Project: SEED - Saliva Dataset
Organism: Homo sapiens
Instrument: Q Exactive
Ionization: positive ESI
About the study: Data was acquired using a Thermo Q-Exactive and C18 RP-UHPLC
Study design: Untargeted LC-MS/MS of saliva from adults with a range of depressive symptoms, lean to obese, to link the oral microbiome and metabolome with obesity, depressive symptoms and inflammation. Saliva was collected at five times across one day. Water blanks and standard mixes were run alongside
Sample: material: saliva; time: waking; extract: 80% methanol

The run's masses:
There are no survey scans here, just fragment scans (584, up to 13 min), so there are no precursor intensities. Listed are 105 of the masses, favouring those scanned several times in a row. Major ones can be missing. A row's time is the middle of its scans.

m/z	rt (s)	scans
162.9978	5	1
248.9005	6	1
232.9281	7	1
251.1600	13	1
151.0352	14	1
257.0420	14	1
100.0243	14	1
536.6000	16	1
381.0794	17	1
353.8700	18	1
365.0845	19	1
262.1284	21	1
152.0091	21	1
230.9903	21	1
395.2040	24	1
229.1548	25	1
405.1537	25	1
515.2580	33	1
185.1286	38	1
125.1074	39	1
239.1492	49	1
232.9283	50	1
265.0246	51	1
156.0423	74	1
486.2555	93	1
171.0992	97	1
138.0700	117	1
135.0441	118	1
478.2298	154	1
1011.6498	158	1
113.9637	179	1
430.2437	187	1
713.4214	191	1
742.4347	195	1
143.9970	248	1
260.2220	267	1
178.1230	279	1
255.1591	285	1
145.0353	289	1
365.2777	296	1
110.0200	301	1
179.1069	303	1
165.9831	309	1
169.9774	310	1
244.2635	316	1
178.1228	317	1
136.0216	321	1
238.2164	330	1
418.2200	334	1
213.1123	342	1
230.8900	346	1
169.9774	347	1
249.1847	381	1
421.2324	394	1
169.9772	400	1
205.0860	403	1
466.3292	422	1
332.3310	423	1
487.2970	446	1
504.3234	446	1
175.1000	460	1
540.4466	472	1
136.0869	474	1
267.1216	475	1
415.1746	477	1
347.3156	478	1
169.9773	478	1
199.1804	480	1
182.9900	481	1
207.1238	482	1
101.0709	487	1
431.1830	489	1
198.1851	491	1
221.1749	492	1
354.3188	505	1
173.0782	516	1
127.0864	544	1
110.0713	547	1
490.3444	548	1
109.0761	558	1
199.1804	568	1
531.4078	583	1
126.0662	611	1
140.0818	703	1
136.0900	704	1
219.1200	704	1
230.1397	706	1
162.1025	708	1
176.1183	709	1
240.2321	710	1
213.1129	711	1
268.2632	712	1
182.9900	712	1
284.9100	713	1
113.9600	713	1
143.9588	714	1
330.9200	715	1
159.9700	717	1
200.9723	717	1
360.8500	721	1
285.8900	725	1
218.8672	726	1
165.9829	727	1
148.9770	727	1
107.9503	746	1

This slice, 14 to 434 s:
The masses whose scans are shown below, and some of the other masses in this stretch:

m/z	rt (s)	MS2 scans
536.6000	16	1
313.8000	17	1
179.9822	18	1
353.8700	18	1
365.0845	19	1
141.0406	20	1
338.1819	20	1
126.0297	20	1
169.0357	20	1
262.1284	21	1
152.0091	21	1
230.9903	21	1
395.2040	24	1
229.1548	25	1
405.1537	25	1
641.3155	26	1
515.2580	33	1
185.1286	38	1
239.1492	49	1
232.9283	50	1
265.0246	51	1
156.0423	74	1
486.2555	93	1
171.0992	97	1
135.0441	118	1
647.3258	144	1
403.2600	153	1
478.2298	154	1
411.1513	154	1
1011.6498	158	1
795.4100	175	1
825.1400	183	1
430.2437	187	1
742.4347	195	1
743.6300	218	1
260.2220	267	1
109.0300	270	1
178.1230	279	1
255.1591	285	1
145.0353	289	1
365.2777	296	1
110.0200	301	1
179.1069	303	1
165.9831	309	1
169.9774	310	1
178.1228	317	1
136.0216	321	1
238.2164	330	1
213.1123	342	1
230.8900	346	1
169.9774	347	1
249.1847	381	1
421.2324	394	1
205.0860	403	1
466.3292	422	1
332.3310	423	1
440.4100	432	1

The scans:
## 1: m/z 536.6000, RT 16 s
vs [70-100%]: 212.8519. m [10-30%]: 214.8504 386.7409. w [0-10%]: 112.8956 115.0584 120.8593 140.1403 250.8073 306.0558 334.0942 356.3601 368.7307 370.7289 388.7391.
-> Likely inorganic or metal-containing ion.

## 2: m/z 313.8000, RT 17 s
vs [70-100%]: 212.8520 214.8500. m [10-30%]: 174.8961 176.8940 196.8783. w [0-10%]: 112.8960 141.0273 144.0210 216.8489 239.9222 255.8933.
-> Likely inorganic or metal-containing ion.

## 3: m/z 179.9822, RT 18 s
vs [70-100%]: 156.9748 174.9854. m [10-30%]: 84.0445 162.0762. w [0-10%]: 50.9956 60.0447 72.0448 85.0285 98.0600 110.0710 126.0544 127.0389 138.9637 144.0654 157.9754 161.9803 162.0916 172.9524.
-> Likely inorganic or metal-containing ion.

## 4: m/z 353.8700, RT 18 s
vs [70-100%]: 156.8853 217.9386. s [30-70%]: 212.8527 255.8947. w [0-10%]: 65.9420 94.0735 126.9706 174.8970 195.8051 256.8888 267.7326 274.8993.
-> Likely inorganic or metal-containing ion.

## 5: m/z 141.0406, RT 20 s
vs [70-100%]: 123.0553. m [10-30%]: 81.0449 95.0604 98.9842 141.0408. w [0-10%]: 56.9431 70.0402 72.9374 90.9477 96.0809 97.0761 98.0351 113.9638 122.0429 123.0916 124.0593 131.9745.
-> Composition C4H5N4O2+; not identified further. May be an in-source fragment. Much of the strong signal is not assigned to this ion.

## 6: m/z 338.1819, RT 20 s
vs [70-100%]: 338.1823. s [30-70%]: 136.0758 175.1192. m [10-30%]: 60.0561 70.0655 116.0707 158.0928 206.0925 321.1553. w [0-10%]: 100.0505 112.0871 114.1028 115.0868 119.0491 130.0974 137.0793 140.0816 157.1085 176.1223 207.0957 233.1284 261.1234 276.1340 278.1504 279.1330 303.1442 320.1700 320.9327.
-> [M+H]+ of C15H23N5O4; probably Kyotorphin, N=C(N)NCCCC(NC(=O)C(N)Cc1ccc(O)cc1)C(=O)O or a near isomer. Class: Carboxylic acids and derivatives.
Annotated peaks: 338.1823: C15H24N5O4+ (precursor) | 321.1553: C15H21N4O4+ (NH3 lost) | 278.1504: C14H20N3O3+ (CH4N2O lost) | 233.1284: C13H17N2O2+ | 206.0925: C10H12N3O2+ | 175.1192: C6H15N4O2+ | 158.0928: C6H12N3O2+ | 157.1085: C6H13N4O+ | 140.0816: C6H10N3O+ | 136.0758: C8H10NO+ | 130.0974: C5H12N3O+ | 119.0491: C8H7O+ | 116.0707: C5H10NO2+ | 115.0868: C5H11N2O+ | 112.0871: C5H10N3+ | 70.0655: C4H8N+

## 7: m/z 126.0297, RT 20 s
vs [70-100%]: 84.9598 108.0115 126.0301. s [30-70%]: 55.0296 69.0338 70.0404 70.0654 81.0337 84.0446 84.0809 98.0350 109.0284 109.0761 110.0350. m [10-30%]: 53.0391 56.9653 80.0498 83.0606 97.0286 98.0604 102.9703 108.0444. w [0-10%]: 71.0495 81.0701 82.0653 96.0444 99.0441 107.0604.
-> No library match. No confident formula. Mass differences fit CO to 98.0350. Low-mass fragments fit 110.0350 C4H4N3O+, 109.0284 C6H5O2+, 98.0350 C3H4N3O+, 97.0286 C5H5O2+, 81.0337 C5H5O+, 71.0495 C4H7O+, 70.0404 C2H4N3+, 69.0338 C4H5O+, 53.0391 C4H5+.

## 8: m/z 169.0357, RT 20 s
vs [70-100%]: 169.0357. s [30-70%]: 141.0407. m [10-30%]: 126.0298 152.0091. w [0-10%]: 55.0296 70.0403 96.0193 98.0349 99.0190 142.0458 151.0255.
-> C5H4N4O3, seen as [M+H]+. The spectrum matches Uric acid, O=c1[nH]c(=O)c2[nH]c(=O)[nH]c2[nH]1 (MSI level 2). Belongs to Organoheterocyclic compounds > Imidazopyrimidines.
Annotated peaks: 169.0357: C5H5N4O3+ (precursor) | 151.0255: C5H3N4O2+ (H2O lost) | 141.0407: C4H5N4O2+ (CO lost) | 126.0298: C4H4N3O2+ (HNCO lost) | 99.0190: C3H3N2O2+ (C2H2N2O lost) | 98.0349: C3H4N3O+ (C2HNO2 lost) | 96.0193: C3H2N3O+ (C2H3NO2 lost) | 55.0296: C2H3N2+

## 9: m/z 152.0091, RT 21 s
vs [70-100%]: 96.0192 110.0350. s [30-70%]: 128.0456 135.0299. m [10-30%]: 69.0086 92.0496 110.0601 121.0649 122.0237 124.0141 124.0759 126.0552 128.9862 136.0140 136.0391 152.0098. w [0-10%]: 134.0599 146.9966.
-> Elutes with scan 8, and together they fit one molecule, C5H4N4O3, as [M+H]+ there and [M+H-NH3]+ here. So this ion is probably C5H2N3O3+.

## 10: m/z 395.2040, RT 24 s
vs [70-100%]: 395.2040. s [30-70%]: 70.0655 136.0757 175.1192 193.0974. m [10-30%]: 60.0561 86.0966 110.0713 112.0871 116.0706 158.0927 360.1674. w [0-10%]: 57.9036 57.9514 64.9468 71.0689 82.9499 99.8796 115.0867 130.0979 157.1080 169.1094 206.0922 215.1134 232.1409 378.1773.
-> Tentatively Tyr-Gly-Arg, NC(N)=NCCCC(NC(=O)CNC(=O)C(N)Cc1ccc(O)cc1)C(=O)O or a related isomer (C17H26N6O5, [M+H]+). Class: Polypeptides.
Annotated peaks: 395.2040: C17H27N6O5+ (precursor) | 378.1773: C17H24N5O5+ (NH3 lost) | 360.1674: C17H22N5O4+ (H2O + NH3 lost) | 232.1409: C8H18N5O3+ | 215.1134: C8H15N4O3+ | 206.0922: C10H12N3O2+ | 193.0974: C10H13N2O2+ | 175.1192: C6H15N4O2+ | 169.1094: C7H13N4O+ | 158.0927: C6H12N3O2+ | 157.1080: C6H13N4O+ | 136.0757: C8H10NO+ | 130.0979: C5H12N3O+ | 116.0706: C5H10NO2+ | 115.0867: C5H11N2O+ | 112.0871: C5H10N3+ | 110.0713: C5H8N3+ | 86.0966: C5H12N+ | 70.0655: C4H8N+

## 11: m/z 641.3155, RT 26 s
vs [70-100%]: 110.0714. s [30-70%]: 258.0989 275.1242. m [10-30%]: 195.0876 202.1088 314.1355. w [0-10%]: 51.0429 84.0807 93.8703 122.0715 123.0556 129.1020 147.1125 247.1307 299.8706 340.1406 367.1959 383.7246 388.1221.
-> Tentative composition C29H41N10O7+.
Possible structures for C29H40N10O7 [M+H]+ (probability): NCCCCC(NC(=O)CNC(=O)C(Cc1cnc[nH]1)NC(=O)C(N)Cc1cnc[nH]1)C(=O)NC(Cc1ccc(O)cc1)C(=O)O (in silico) 0.08 | NCCCCC(NC(=O)C(Cc1ccc(O)cc1)NC(=O)CNC(=O)C(Cc1cnc[nH]1)NC(=O)C(N)Cc1cnc[nH]1)C(=O)O 0.04 | other 0.88
Annotated peaks: 367.1959: C13H23N10O3+ | 340.1406: C17H18N5O3+ | 275.1242: C11H19N2O6+ | 258.0989: C12H12N5O2+ | 247.1307: C11H15N6O+ | 202.1088: C10H12N5+ | 195.0876: C8H11N4O2+ | 147.1125: C6H15N2O2+ | 129.1020: C6H13N2O+ | 123.0556: C6H7N2O+ | 122.0715: C6H8N3+ | 110.0714: C5H8N3+ | 84.0807: C5H10N+

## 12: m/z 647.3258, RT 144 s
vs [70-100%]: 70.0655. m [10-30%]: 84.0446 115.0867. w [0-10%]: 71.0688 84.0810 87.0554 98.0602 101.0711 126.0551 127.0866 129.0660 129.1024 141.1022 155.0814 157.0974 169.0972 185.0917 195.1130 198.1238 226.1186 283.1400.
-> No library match. No confident formula. Low-mass fragments fit 157.0974 C7H13N2O2+, 127.0866 C6H11N2O+, 115.0867 C5H11N2O+, 101.0711 C4H9N2O+, 84.0446 C4H6NO+, 70.0655 C4H8N+.

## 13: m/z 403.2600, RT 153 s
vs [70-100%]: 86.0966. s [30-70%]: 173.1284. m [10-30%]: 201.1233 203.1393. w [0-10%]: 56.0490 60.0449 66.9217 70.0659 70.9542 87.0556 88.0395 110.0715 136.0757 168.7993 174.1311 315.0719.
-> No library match. Ranked ion formulas (unconfirmed): C23H35N2O4+, score 0.29. Low-mass fragments fit 173.1284 C8H17N2O2+, 110.0715 C5H8N3+, 86.0966 C5H12N+.

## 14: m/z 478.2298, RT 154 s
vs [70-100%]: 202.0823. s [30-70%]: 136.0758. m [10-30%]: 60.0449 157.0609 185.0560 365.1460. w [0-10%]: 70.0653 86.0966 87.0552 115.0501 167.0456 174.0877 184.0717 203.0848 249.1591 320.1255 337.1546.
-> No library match. Ranked ion formulas (unconfirmed): C22H32N5O7+, score 0.25. Low-mass fragments fit 174.0877 C6H12N3O3+, 157.0609 C6H9N2O3+, 136.0758 C8H10NO+, 115.0501 C4H7N2O2+, 86.0966 C5H12N+, 70.0653 C4H8N+, 60.0449 C2H6NO+.

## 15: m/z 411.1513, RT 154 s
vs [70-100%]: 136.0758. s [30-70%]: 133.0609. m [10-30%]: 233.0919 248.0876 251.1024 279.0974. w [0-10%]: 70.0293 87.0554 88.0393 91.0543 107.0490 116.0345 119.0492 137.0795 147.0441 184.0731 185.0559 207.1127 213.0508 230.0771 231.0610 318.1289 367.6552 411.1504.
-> Tentatively Tyr-Asp-Asn, NC(=O)CC(NC(=O)C(CC(=O)O)NC(=O)C(N)Cc1ccc(O)cc1)C(=O)O or a related isomer (C17H22N4O8, [M+H]+). Class: Polypeptides.
Possible structures for C17H22N4O8 [M+H]+ (probability): Tyr-Asp-Asn, NC(=O)CC(NC(=O)C(CC(=O)O)NC(=O)C(N)Cc1ccc(O)cc1)C(=O)O 0.38 | other 0.62
Annotated peaks: 411.1504: C17H23N4O8+ (precursor) | 318.1289: C12H20N3O7+ (C5H3NO lost) | 279.0974: C13H15N2O5+ | 251.1024: C12H15N2O4+ | 248.0876: C8H14N3O6+ | 233.0919: C12H13N2O3+ | 231.0610: C8H11N2O6+ | 230.0771: C8H12N3O5+ | 207.1127: C11H15N2O2+ | 185.0559: C7H9N2O4+ | 136.0758: C8H10NO+ | 133.0609: C4H9N2O3+ | 119.0492: C8H7O+ | 88.0393: C3H6NO2+ | 87.0554: C3H7N2O+

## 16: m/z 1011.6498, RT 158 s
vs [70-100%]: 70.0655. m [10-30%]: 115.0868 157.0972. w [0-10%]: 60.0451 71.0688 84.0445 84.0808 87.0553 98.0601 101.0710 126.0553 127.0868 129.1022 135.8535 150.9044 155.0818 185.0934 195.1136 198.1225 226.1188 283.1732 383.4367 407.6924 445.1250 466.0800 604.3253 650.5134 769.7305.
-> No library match. No confident formula. Low-mass fragments fit 157.0972 C7H13N2O2+, 155.0818 C7H11N2O2+, 129.1022 C6H13N2O+, 127.0868 C6H11N2O+, 126.0553 C6H8NO2+, 115.0868 C5H11N2O+, 98.0601 C5H8NO+, 84.0808 C5H10N+, 84.0445 C4H6NO+, 70.0655 C4H8N+.

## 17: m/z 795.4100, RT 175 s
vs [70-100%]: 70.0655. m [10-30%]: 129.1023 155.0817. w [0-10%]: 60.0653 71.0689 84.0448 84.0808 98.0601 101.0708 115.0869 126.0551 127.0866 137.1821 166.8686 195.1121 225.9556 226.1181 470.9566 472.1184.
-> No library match. No confident formula. Low-mass fragments fit 155.0817 C7H11N2O2+, 129.1023 C6H13N2O+, 127.0866 C6H11N2O+, 115.0869 C5H11N2O+, 98.0601 C5H8NO+, 84.0448 C4H6NO+, 70.0655 C4H8N+.

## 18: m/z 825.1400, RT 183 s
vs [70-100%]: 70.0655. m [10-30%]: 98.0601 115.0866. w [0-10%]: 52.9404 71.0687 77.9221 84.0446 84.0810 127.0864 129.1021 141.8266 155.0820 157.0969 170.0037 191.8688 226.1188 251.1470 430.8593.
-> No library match. No confident formula. Low-mass fragments fit 155.0820 C7H11N2O2+, 129.1021 C6H13N2O+, 127.0864 C6H11N2O+, 115.0866 C5H11N2O+, 98.0601 C5H8NO+, 70.0655 C4H8N+.

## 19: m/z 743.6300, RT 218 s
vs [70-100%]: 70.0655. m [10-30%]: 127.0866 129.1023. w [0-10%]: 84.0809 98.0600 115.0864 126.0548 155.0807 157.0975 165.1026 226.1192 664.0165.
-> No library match. No confident formula. Low-mass fragments fit 157.0975 C7H13N2O2+, 129.1023 C6H13N2O+, 127.0866 C6H11N2O+, 115.0864 C5H11N2O+, 98.0600 C5H8NO+, 84.0809 C5H10N+, 70.0655 C4H8N+.

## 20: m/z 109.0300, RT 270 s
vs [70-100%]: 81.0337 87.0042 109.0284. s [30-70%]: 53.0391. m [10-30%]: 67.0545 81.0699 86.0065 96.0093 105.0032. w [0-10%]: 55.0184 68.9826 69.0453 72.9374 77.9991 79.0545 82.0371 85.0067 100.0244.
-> C6H5O2+; most likely C6H4O2 as [M+H]+. No structure assigned.

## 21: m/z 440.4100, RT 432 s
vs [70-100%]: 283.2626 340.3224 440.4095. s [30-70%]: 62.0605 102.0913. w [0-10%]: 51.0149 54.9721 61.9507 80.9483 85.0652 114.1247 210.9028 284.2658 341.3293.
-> C27H54NO3+; most likely C27H53NO3 as [M+H]+. No structure assigned.
Possible structures for C27H53NO3 [M+H]+ (probability): CCCCCCCCCCCCCCCC(=O)OCCN1C(C)(C)CC(O)CC1(C)C (in silico) 0.20 | other 0.80
Annotated peaks: 440.4095: C27H54NO3+ (precursor) | 283.2626: C18H35O2+ | 102.0913: C5H12NO+ | 85.0652: C5H9O+ | 62.0605: C2H8NO+

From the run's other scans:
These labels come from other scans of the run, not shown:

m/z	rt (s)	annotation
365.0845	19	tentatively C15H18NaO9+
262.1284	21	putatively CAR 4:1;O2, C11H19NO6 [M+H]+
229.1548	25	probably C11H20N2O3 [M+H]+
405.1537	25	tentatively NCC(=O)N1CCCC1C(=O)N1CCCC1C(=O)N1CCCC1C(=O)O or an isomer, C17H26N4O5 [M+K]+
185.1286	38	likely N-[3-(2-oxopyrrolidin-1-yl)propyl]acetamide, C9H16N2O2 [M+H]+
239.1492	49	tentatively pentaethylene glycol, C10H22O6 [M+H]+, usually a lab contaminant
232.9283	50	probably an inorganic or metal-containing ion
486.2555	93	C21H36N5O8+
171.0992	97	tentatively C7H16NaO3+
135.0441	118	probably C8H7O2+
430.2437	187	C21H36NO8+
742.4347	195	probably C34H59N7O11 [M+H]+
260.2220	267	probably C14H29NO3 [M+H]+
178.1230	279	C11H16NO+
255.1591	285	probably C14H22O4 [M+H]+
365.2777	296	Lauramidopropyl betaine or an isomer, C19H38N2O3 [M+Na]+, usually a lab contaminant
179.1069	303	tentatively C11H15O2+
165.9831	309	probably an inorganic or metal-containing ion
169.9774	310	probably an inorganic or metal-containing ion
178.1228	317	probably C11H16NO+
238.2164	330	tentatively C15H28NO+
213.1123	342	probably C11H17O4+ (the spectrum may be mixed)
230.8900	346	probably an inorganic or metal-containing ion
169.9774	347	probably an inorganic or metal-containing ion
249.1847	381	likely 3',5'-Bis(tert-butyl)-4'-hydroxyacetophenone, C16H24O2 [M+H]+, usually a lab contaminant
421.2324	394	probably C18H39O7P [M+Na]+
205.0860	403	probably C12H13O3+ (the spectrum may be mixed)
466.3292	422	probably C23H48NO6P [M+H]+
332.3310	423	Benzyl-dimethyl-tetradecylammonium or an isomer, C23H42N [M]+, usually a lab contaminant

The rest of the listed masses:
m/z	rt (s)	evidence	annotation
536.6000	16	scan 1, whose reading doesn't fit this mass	no label
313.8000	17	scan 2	probably an inorganic or metal-containing ion
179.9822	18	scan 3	probably an inorganic or metal-containing ion
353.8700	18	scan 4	probably an inorganic or metal-containing ion
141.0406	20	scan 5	probably C4H5N4O2+ (the spectrum may be mixed)
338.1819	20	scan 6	likely Kyotorphin or an isomer, C15H23N5O4 [M+H]+
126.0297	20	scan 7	no label
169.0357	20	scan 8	putatively Uric acid, C5H4N4O3 [M+H]+
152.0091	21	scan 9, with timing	probably [M+H-NH3]+ of the molecule that gives 169.0357 (putatively Uric acid)
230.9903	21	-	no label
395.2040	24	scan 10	tentatively Tyr-Gly-Arg or an isomer, C17H26N6O5 [M+H]+
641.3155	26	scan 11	tentatively C29H41N10O7+
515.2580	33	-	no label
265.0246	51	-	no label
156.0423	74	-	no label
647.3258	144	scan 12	no label
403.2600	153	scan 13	no label
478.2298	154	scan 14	no label
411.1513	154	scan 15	tentatively Tyr-Asp-Asn or an isomer, C17H22N4O8 [M+H]+
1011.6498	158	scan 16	no label
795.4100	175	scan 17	no label
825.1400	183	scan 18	no label
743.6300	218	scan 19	no label
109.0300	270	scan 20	probably C6H4O2 [M+H]+
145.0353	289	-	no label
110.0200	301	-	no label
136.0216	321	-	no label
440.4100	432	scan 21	probably C27H53NO3 [M+H]+

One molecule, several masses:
- At 20 s, 2 masses probably come from one molecule, putatively Uric acid (C5H4N4O3): 169.0357 [M+H]+ and 152.0091 [M+H-NH3]+.